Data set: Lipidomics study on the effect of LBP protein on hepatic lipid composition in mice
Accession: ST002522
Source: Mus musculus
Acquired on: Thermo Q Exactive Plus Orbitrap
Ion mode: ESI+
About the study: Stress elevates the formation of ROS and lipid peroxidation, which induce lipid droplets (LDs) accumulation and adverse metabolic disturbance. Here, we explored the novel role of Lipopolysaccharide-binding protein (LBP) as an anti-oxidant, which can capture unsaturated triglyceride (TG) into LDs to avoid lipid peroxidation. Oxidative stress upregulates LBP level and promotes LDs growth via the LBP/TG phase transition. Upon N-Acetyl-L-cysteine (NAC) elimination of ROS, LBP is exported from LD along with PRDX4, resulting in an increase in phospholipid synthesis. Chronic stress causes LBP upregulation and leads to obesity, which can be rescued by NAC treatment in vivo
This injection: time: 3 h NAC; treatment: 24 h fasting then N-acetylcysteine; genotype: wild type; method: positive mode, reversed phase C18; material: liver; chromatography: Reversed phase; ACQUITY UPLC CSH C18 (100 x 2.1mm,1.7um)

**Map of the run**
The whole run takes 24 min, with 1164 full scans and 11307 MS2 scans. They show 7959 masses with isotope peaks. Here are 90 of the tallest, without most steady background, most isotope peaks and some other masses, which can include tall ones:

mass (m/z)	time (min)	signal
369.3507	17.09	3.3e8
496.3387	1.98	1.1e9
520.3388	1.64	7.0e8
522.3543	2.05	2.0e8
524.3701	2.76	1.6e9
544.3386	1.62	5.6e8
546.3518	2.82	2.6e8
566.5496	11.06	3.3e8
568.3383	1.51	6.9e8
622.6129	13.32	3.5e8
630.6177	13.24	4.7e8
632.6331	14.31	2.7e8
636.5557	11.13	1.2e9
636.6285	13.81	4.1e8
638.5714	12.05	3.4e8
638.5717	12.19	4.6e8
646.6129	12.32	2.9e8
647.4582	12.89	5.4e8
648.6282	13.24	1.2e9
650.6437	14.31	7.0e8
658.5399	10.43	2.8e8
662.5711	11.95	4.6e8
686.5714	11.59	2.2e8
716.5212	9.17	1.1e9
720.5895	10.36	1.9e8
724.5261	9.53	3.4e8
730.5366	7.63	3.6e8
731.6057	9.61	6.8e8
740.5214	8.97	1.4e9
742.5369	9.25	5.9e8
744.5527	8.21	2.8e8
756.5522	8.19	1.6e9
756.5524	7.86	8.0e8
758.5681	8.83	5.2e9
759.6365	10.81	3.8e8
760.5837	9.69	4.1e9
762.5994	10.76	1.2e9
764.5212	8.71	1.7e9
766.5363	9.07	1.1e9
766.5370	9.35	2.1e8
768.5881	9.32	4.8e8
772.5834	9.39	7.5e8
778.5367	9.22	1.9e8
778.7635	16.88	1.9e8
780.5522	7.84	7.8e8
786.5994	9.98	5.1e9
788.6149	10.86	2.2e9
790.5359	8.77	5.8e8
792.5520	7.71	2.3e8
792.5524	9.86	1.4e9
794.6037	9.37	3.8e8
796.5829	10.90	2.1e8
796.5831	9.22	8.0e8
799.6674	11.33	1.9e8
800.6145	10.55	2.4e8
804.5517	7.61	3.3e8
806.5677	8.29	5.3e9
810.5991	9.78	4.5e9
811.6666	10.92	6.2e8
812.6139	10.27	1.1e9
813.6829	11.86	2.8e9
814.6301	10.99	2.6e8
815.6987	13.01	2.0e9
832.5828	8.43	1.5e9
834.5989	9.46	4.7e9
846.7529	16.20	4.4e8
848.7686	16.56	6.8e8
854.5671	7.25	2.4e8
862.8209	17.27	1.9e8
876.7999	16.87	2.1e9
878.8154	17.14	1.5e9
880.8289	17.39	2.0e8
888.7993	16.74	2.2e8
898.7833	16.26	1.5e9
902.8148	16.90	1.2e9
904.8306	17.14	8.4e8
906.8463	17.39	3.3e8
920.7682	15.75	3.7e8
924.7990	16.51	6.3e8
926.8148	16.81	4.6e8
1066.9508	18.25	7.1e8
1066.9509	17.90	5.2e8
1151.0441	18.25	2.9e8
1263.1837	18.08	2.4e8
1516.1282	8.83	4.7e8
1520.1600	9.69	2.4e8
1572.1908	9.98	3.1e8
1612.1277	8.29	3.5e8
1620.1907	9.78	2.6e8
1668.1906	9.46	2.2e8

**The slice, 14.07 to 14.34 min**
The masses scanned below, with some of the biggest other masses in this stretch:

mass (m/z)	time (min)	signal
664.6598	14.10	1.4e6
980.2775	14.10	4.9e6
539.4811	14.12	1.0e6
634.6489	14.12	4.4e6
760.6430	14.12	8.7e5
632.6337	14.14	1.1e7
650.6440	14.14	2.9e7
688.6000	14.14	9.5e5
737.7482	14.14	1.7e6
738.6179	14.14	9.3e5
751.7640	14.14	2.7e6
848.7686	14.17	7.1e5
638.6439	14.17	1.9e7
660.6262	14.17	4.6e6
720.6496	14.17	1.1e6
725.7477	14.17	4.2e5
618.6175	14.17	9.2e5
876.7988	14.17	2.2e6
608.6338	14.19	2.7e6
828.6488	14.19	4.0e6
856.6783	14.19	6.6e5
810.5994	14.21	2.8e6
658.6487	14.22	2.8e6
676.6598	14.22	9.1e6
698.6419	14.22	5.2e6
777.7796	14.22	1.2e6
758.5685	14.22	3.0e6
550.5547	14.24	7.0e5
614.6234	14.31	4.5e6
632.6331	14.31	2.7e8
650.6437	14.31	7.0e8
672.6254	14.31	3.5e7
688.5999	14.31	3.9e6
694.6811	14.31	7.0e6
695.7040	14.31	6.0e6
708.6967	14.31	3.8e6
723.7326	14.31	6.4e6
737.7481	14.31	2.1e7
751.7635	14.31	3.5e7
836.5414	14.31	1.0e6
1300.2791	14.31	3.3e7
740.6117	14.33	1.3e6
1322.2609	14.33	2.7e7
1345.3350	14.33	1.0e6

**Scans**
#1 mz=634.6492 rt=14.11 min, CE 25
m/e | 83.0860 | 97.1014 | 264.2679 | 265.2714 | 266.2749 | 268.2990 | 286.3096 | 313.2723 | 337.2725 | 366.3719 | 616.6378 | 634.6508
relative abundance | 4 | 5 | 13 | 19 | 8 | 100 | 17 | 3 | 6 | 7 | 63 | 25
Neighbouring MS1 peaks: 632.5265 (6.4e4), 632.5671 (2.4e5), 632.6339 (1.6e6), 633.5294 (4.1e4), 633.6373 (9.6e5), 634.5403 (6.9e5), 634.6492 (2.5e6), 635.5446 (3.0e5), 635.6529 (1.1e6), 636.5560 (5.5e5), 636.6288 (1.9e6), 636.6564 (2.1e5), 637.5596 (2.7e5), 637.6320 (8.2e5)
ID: Likely formula C42H83NO2 ([M+H]+, ion C42H84NO2+).

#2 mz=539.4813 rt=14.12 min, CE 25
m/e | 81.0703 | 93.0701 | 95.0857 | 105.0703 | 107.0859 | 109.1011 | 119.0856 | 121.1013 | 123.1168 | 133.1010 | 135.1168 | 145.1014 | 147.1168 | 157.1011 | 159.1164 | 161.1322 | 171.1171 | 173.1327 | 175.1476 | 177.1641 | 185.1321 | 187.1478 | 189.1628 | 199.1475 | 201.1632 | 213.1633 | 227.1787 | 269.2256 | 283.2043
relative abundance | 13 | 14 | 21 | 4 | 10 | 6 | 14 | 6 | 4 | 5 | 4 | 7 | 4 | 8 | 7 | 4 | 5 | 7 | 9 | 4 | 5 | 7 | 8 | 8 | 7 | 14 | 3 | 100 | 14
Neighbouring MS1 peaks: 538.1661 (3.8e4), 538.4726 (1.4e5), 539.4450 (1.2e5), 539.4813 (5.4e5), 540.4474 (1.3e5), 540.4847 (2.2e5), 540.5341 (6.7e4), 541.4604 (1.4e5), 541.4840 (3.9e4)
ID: Tentative composition C37H63O2+.

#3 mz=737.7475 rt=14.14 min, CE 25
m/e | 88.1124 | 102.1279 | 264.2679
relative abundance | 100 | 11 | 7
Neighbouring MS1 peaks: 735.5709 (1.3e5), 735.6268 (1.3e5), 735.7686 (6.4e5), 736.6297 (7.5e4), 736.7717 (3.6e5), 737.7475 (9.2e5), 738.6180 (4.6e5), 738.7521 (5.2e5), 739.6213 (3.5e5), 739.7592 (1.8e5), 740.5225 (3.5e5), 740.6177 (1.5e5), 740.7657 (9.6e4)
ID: Ion C47H97N2O3+; neutral C47H96N2O3, RDBE 1; structure open.
Fragment ions: 88.1124 C5H14N+ | 102.1279 C6H16N+ | 264.2679 C18H34N+

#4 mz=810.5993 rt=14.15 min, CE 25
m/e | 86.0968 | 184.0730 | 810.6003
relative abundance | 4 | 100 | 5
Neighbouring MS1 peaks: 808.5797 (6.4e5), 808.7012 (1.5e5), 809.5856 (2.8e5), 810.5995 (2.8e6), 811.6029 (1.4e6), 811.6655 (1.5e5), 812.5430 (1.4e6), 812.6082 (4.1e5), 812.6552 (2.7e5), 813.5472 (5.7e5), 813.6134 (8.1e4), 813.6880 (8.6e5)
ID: Likely formula C46H84NO8P ([M+H]+, ion C46H85NO8P+). Confidence 1.00. Class: Glycerophospholipids.
Fragment ions: 86.0968 C5H12N+ | 184.0730 C5H15NO4P+ | 810.6003 C46H85NO8P+ (precursor)

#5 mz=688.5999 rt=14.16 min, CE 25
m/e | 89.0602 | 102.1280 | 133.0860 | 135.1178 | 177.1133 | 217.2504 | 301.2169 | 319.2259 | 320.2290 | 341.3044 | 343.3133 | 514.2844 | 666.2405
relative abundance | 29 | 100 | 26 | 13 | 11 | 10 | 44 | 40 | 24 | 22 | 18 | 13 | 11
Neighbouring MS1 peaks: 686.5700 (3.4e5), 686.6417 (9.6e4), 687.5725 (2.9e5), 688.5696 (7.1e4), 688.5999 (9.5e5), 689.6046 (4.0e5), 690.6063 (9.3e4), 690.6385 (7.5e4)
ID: A weak lead: Cer 42:1;O2, C42H83NO3, [M+K]+. Another ion of the same compound would help confirm this. Confidence 0.58.
Fragment ions: 102.1280 C6H16N+ | 135.1178 C10H15+ | 341.3044 C21H41O3+

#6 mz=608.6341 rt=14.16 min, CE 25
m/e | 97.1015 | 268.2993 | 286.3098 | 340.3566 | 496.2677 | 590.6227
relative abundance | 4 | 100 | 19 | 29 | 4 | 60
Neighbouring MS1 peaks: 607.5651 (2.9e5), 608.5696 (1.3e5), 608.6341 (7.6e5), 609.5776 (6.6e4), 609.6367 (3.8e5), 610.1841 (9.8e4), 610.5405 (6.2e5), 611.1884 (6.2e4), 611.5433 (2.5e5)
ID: Likely formula C40H81NO2 ([M+H]+, ion C40H82NO2+). Confidence 0.99. Class: Fatty Acyls.
Fragment ions: 97.1015 C7H13+ | 268.2993 C18H38N+ | 286.3098 C18H40NO+ | 340.3566 C22H46NO+ | 590.6227 C40H80NO+ loss of H2O

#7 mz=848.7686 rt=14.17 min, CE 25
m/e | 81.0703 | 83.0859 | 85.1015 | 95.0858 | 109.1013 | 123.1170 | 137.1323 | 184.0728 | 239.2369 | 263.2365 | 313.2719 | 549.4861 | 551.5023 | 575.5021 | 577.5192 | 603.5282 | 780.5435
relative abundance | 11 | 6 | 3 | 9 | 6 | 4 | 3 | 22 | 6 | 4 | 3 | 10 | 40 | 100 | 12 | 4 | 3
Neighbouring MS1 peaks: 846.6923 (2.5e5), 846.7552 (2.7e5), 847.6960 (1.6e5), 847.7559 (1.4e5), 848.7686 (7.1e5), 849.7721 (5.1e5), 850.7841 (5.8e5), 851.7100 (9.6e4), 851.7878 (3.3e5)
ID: Level 3: TG 50:2 | C53H98O6 | [M+NH4]+. Sum composition; the individual chains are not resolved.
Fragment ions: 81.0703 C6H9+ | 83.0859 C6H11+ | 95.0858 C7H11+ | 109.1013 C8H13+ | 239.2369 C16H31O+ | 263.2365 C18H31O+ | 551.5023 C35H67O4+ | 575.5021 C37H67O4+ | 577.5192 C37H69O4+

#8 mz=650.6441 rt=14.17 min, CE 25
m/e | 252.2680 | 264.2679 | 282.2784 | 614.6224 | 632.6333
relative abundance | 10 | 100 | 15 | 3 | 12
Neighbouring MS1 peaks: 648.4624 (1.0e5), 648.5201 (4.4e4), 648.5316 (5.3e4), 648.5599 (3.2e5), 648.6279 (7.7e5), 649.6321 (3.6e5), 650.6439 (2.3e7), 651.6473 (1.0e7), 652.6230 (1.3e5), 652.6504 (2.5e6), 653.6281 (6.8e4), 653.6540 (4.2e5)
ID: Elutes with scan 5, and the two masses fit one molecule, C42H83NO3, as [M+K]+ there and [M+H]+ here. Level 3: Cer 18:1;O2/24:0 | C42H83NO3 | [M+H]+.
Fragment ions: 252.2680 C17H34N+ | 264.2679 C18H34N+ | 282.2784 C18H36NO+ | 632.6333 C42H82NO2+ loss of H2O

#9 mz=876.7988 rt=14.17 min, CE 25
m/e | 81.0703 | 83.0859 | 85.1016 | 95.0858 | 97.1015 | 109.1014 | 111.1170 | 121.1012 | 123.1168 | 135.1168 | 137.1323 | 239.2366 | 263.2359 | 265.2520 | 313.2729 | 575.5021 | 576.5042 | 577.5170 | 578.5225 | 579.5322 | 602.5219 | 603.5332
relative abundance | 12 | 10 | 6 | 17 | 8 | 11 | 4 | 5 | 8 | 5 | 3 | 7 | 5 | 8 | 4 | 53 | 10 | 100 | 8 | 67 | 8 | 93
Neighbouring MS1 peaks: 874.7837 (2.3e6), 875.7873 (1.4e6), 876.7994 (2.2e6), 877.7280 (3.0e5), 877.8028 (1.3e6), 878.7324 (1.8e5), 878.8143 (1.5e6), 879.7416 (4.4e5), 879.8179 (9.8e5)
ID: Lipid: TG 52:2 (C55H102O6, [M+NH4]+). Sum composition; the individual chains are not resolved.
Fragment ions: 81.0703 C6H9+ | 83.0859 C6H11+ | 85.1016 C6H13+ | 95.0858 C7H11+ | 97.1015 C7H13+ | 109.1014 C8H13+ | 121.1012 C9H13+ | 123.1168 C9H15+ | 135.1168 C10H15+ | 239.2366 C16H31O+ | 265.2520 C18H33O+ | 575.5021 C37H67O4+ | 603.5332 C39H71O4+

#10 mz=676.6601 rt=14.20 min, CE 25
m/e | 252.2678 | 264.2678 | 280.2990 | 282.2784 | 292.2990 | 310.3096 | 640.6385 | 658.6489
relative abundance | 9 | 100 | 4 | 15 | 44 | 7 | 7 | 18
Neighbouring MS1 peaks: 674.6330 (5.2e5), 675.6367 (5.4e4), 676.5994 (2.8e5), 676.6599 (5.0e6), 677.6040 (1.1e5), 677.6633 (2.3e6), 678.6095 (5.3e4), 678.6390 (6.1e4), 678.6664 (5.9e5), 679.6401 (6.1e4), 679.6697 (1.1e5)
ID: Cer 44:2;O2, C44H85NO3, [M+H]+; ceramide by its class-specific fragments.
Fragment ions: 264.2678 C18H34N+ | 282.2784 C18H36NO+ | 310.3096 C20H40NO+ | 640.6385 C44H82NO+ loss of 2 H2O | 658.6489 C44H84NO2+ loss of H2O

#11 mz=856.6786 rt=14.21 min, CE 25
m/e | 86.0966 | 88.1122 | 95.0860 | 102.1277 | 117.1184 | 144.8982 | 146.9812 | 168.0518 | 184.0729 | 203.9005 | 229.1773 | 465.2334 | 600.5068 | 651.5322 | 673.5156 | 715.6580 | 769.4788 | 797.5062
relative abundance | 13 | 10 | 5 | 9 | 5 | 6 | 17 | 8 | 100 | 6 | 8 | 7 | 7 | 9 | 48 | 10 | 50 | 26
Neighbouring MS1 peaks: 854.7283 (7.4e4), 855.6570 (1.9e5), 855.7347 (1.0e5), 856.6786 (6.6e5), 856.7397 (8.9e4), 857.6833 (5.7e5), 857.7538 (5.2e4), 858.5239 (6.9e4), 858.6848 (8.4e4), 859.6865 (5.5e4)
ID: Composition C49H95NO8P+; not identified further. Confidence 0.96. Class: Glycerophospholipids.
Fragment ions: 86.0966 C5H12N+ | 88.1122 C5H14N+ | 95.0860 C7H11+ | 102.1277 C6H16N+ | 184.0729 C5H15NO4P+ | 651.5322 C36H76O7P+ | 673.5156 C38H74O7P+ | 715.6580 C47H87O4+

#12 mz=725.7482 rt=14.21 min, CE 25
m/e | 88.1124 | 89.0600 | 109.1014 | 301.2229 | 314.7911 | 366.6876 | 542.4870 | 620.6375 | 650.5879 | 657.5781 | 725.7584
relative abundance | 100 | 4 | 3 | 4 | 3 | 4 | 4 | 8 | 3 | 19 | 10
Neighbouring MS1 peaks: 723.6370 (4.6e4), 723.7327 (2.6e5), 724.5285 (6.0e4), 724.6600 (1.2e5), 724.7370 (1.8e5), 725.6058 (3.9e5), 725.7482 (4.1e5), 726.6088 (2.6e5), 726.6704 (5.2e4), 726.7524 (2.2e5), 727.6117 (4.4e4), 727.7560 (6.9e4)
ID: By mass alone: 88.1124 C5H14N+. Formula candidates: C46H97N2O3+, score 0.23. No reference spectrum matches.

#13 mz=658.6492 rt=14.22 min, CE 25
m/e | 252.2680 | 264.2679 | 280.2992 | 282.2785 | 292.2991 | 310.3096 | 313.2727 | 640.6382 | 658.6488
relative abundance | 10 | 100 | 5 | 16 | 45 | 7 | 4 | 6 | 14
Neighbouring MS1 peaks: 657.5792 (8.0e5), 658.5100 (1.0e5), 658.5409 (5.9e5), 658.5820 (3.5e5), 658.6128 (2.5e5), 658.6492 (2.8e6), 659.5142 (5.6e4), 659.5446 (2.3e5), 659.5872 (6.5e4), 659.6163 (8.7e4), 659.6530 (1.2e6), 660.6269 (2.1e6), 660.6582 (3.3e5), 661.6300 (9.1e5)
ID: Appears at about the same time as scan 10, and the two masses fit one molecule, C44H85NO3, as [M+H]+ there and [M+H-H2O]+ here. That would make the ion C44H84NO2+.
Fragment ions: 252.2680 C17H34N+ | 264.2679 C18H34N+ | 280.2992 C19H38N+ | 282.2785 C18H36NO+ | 292.2991 C20H38N+ | 310.3096 C20H40NO+ | 640.6382 C44H82NO+ loss of H2O | 658.6488 C44H84NO2+ (precursor)

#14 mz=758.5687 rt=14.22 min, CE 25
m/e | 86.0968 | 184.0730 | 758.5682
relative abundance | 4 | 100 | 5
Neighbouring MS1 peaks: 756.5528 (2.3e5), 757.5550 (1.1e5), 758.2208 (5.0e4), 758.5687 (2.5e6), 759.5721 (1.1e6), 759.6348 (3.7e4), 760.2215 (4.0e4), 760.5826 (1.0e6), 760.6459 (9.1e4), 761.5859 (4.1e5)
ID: Lipid PC 34:2 (C42H80NO8P, [M+H]+); chains and positions are not fixed. Confidence 0.99.
Fragment ions: 184.0730 C5H15NO4P+ | 758.5682 C42H81NO8P+ (precursor)

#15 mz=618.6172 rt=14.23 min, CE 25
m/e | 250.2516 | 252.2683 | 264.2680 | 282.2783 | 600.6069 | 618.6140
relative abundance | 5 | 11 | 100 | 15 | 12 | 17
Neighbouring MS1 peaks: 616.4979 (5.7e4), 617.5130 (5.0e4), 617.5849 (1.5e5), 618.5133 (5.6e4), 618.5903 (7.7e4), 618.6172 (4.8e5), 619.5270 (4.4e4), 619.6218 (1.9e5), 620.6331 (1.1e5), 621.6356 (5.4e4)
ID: Cer 18:1;O2/23:0, C41H81NO3, [M+H-H2O]+; ceramide by its class-specific fragments. Double-bond positions are not determined.
Fragment ions: 252.2683 C17H34N+ | 264.2680 C18H34N+ | 600.6069 C41H78NO+ loss of H2O | 618.6140 C41H80NO2+ (precursor)

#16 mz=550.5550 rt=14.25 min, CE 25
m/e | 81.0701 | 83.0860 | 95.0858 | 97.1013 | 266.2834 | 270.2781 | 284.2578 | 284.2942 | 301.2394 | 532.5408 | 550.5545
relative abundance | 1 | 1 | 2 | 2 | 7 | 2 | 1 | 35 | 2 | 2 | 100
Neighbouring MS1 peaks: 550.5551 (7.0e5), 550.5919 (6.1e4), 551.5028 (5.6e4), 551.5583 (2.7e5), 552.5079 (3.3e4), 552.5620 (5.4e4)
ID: Composition C36H72NO2+; not identified further. Confidence 1.00. Class: Sphingolipids.
Fragment ions: 81.0701 C6H9+ | 95.0858 C7H11+ | 97.1013 C7H13+ | 284.2942 C18H38NO+ | 550.5545 C36H72NO2+ (precursor)

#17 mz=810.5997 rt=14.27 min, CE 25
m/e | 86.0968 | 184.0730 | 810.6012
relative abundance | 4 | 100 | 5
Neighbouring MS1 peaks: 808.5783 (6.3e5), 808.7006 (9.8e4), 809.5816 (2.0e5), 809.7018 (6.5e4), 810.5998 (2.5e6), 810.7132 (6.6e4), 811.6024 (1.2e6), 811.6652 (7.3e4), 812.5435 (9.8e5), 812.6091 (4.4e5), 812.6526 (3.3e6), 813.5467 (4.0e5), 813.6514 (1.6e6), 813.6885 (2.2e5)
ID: Likely formula C46H84NO8P ([M+H]+, ion C46H85NO8P+). Confidence 1.00. Class: Glycerophospholipids.
Fragment ions: 86.0968 C5H12N+ | 184.0730 C5H15NO4P+ | 810.6012 C46H85NO8P+ (precursor)

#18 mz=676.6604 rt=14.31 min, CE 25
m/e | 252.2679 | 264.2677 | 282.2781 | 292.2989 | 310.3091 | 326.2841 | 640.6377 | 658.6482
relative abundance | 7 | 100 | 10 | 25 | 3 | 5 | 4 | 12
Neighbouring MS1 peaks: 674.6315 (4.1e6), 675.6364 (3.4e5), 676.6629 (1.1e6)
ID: Level 3: Cer 18:1;O2/26:1 | C44H85NO3 | [M+H]+.
Fragment ions: 252.2679 C17H34N+ | 326.2841 C23H36N+ | 658.6482 C44H84NO2+ loss of H2O

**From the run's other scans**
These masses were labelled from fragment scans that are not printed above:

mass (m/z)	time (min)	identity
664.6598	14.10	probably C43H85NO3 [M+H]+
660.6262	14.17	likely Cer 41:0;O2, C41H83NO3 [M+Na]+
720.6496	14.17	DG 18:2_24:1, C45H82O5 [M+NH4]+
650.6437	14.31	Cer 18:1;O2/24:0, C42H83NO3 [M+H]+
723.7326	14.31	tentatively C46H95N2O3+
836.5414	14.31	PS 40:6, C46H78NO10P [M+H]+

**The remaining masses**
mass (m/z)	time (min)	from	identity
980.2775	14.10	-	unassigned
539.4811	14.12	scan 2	tentatively C37H63O2+
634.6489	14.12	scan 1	probably C42H83NO2 [M+H]+
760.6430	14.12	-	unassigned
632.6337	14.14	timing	probably [M+H-H2O]+ of the molecule that gives 650.6440 (Cer 18:1;O2/24:0)
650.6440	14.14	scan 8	Cer 18:1;O2/24:0, C42H83NO3 [M+H]+
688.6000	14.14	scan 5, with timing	probably [M+K]+ of the molecule that gives 650.6440 (Cer 18:1;O2/24:0)
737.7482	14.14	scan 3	C47H97N2O3+
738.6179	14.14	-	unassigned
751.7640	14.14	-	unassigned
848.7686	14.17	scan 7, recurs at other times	TG 50:2, C53H98O6 [M+NH4]+ (perhaps background, or a peak's tail)
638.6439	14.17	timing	probably [M+H]+ of the molecule that gives 660.6262 (likely Cer 41:0;O2)
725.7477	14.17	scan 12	unassigned
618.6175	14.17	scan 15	Cer 18:1;O2/23:0, C41H81NO3 [M+H-H2O]+
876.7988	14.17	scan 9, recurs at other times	TG 52:2, C55H102O6 [M+NH4]+ (perhaps background, or a peak's tail)
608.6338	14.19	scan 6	probably C40H81NO2 [M+H]+
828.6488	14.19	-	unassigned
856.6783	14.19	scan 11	C49H95NO8P+
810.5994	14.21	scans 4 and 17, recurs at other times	probably C46H84NO8P [M+H]+ (perhaps background, or a peak's tail)
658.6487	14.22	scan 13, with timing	probably [M+H-H2O]+ of the molecule that gives 676.6598 (Cer 44:2;O2)
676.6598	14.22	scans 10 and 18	Cer 44:2;O2, C44H85NO3 [M+H]+
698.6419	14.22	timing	probably [M+Na]+ of the molecule that gives 676.6598 (Cer 44:2;O2)
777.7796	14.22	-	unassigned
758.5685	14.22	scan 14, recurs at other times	PC 34:2, C42H80NO8P [M+H]+ (perhaps background, or a peak's tail)
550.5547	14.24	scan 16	C36H72NO2+
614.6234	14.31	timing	probably [M+H-2H2O]+ of the molecule that gives 650.6437 (Cer 18:1;O2/24:0)
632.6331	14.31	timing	probably [M+H-H2O]+ of the molecule that gives 650.6437 (Cer 18:1;O2/24:0)
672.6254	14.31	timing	probably [M+Na]+ of the molecule that gives 650.6437 (Cer 18:1;O2/24:0)
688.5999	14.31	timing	probably [M+K]+ of the molecule that gives 650.6437 (Cer 18:1;O2/24:0)
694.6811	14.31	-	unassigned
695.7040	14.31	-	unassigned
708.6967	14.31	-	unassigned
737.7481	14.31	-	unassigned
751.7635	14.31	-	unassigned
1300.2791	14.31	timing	probably [2M+H]+ of the molecule that gives 650.6437 (Cer 18:1;O2/24:0)
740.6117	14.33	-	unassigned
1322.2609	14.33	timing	probably [2M+Na]+ of the molecule that gives 650.6437 (Cer 18:1;O2/24:0)
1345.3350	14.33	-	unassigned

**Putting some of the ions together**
- At 14.14 min, 3 masses probably come from one molecule, Cer 18:1;O2/24:0 (C42H83NO3): 650.6440 [M+H]+, 688.6000 [M+K]+ and 632.6337 [M+H-H2O]+.
- At 14.17 min, 2 masses probably come from one molecule, likely Cer 41:0;O2 (C41H83NO3): 660.6262 [M+Na]+ and 638.6439 [M+H]+.
- At 14.22 min, 3 masses probably come from one molecule, Cer 44:2;O2 (C44H85NO3): 676.6598 [M+H]+, 698.6419 [M+Na]+ and 658.6487 [M+H-H2O]+.
- At 14.31 min, 7 masses probably come from one molecule, Cer 18:1;O2/24:0 (C42H83NO3): 650.6437 [M+H]+, 672.6254 [M+Na]+, 688.5999 [M+K]+, 632.6331 [M+H-H2O]+, 614.6234 [M+H-2H2O]+, 1300.2791 [2M+H]+ and 1322.2609 [2M+Na]+.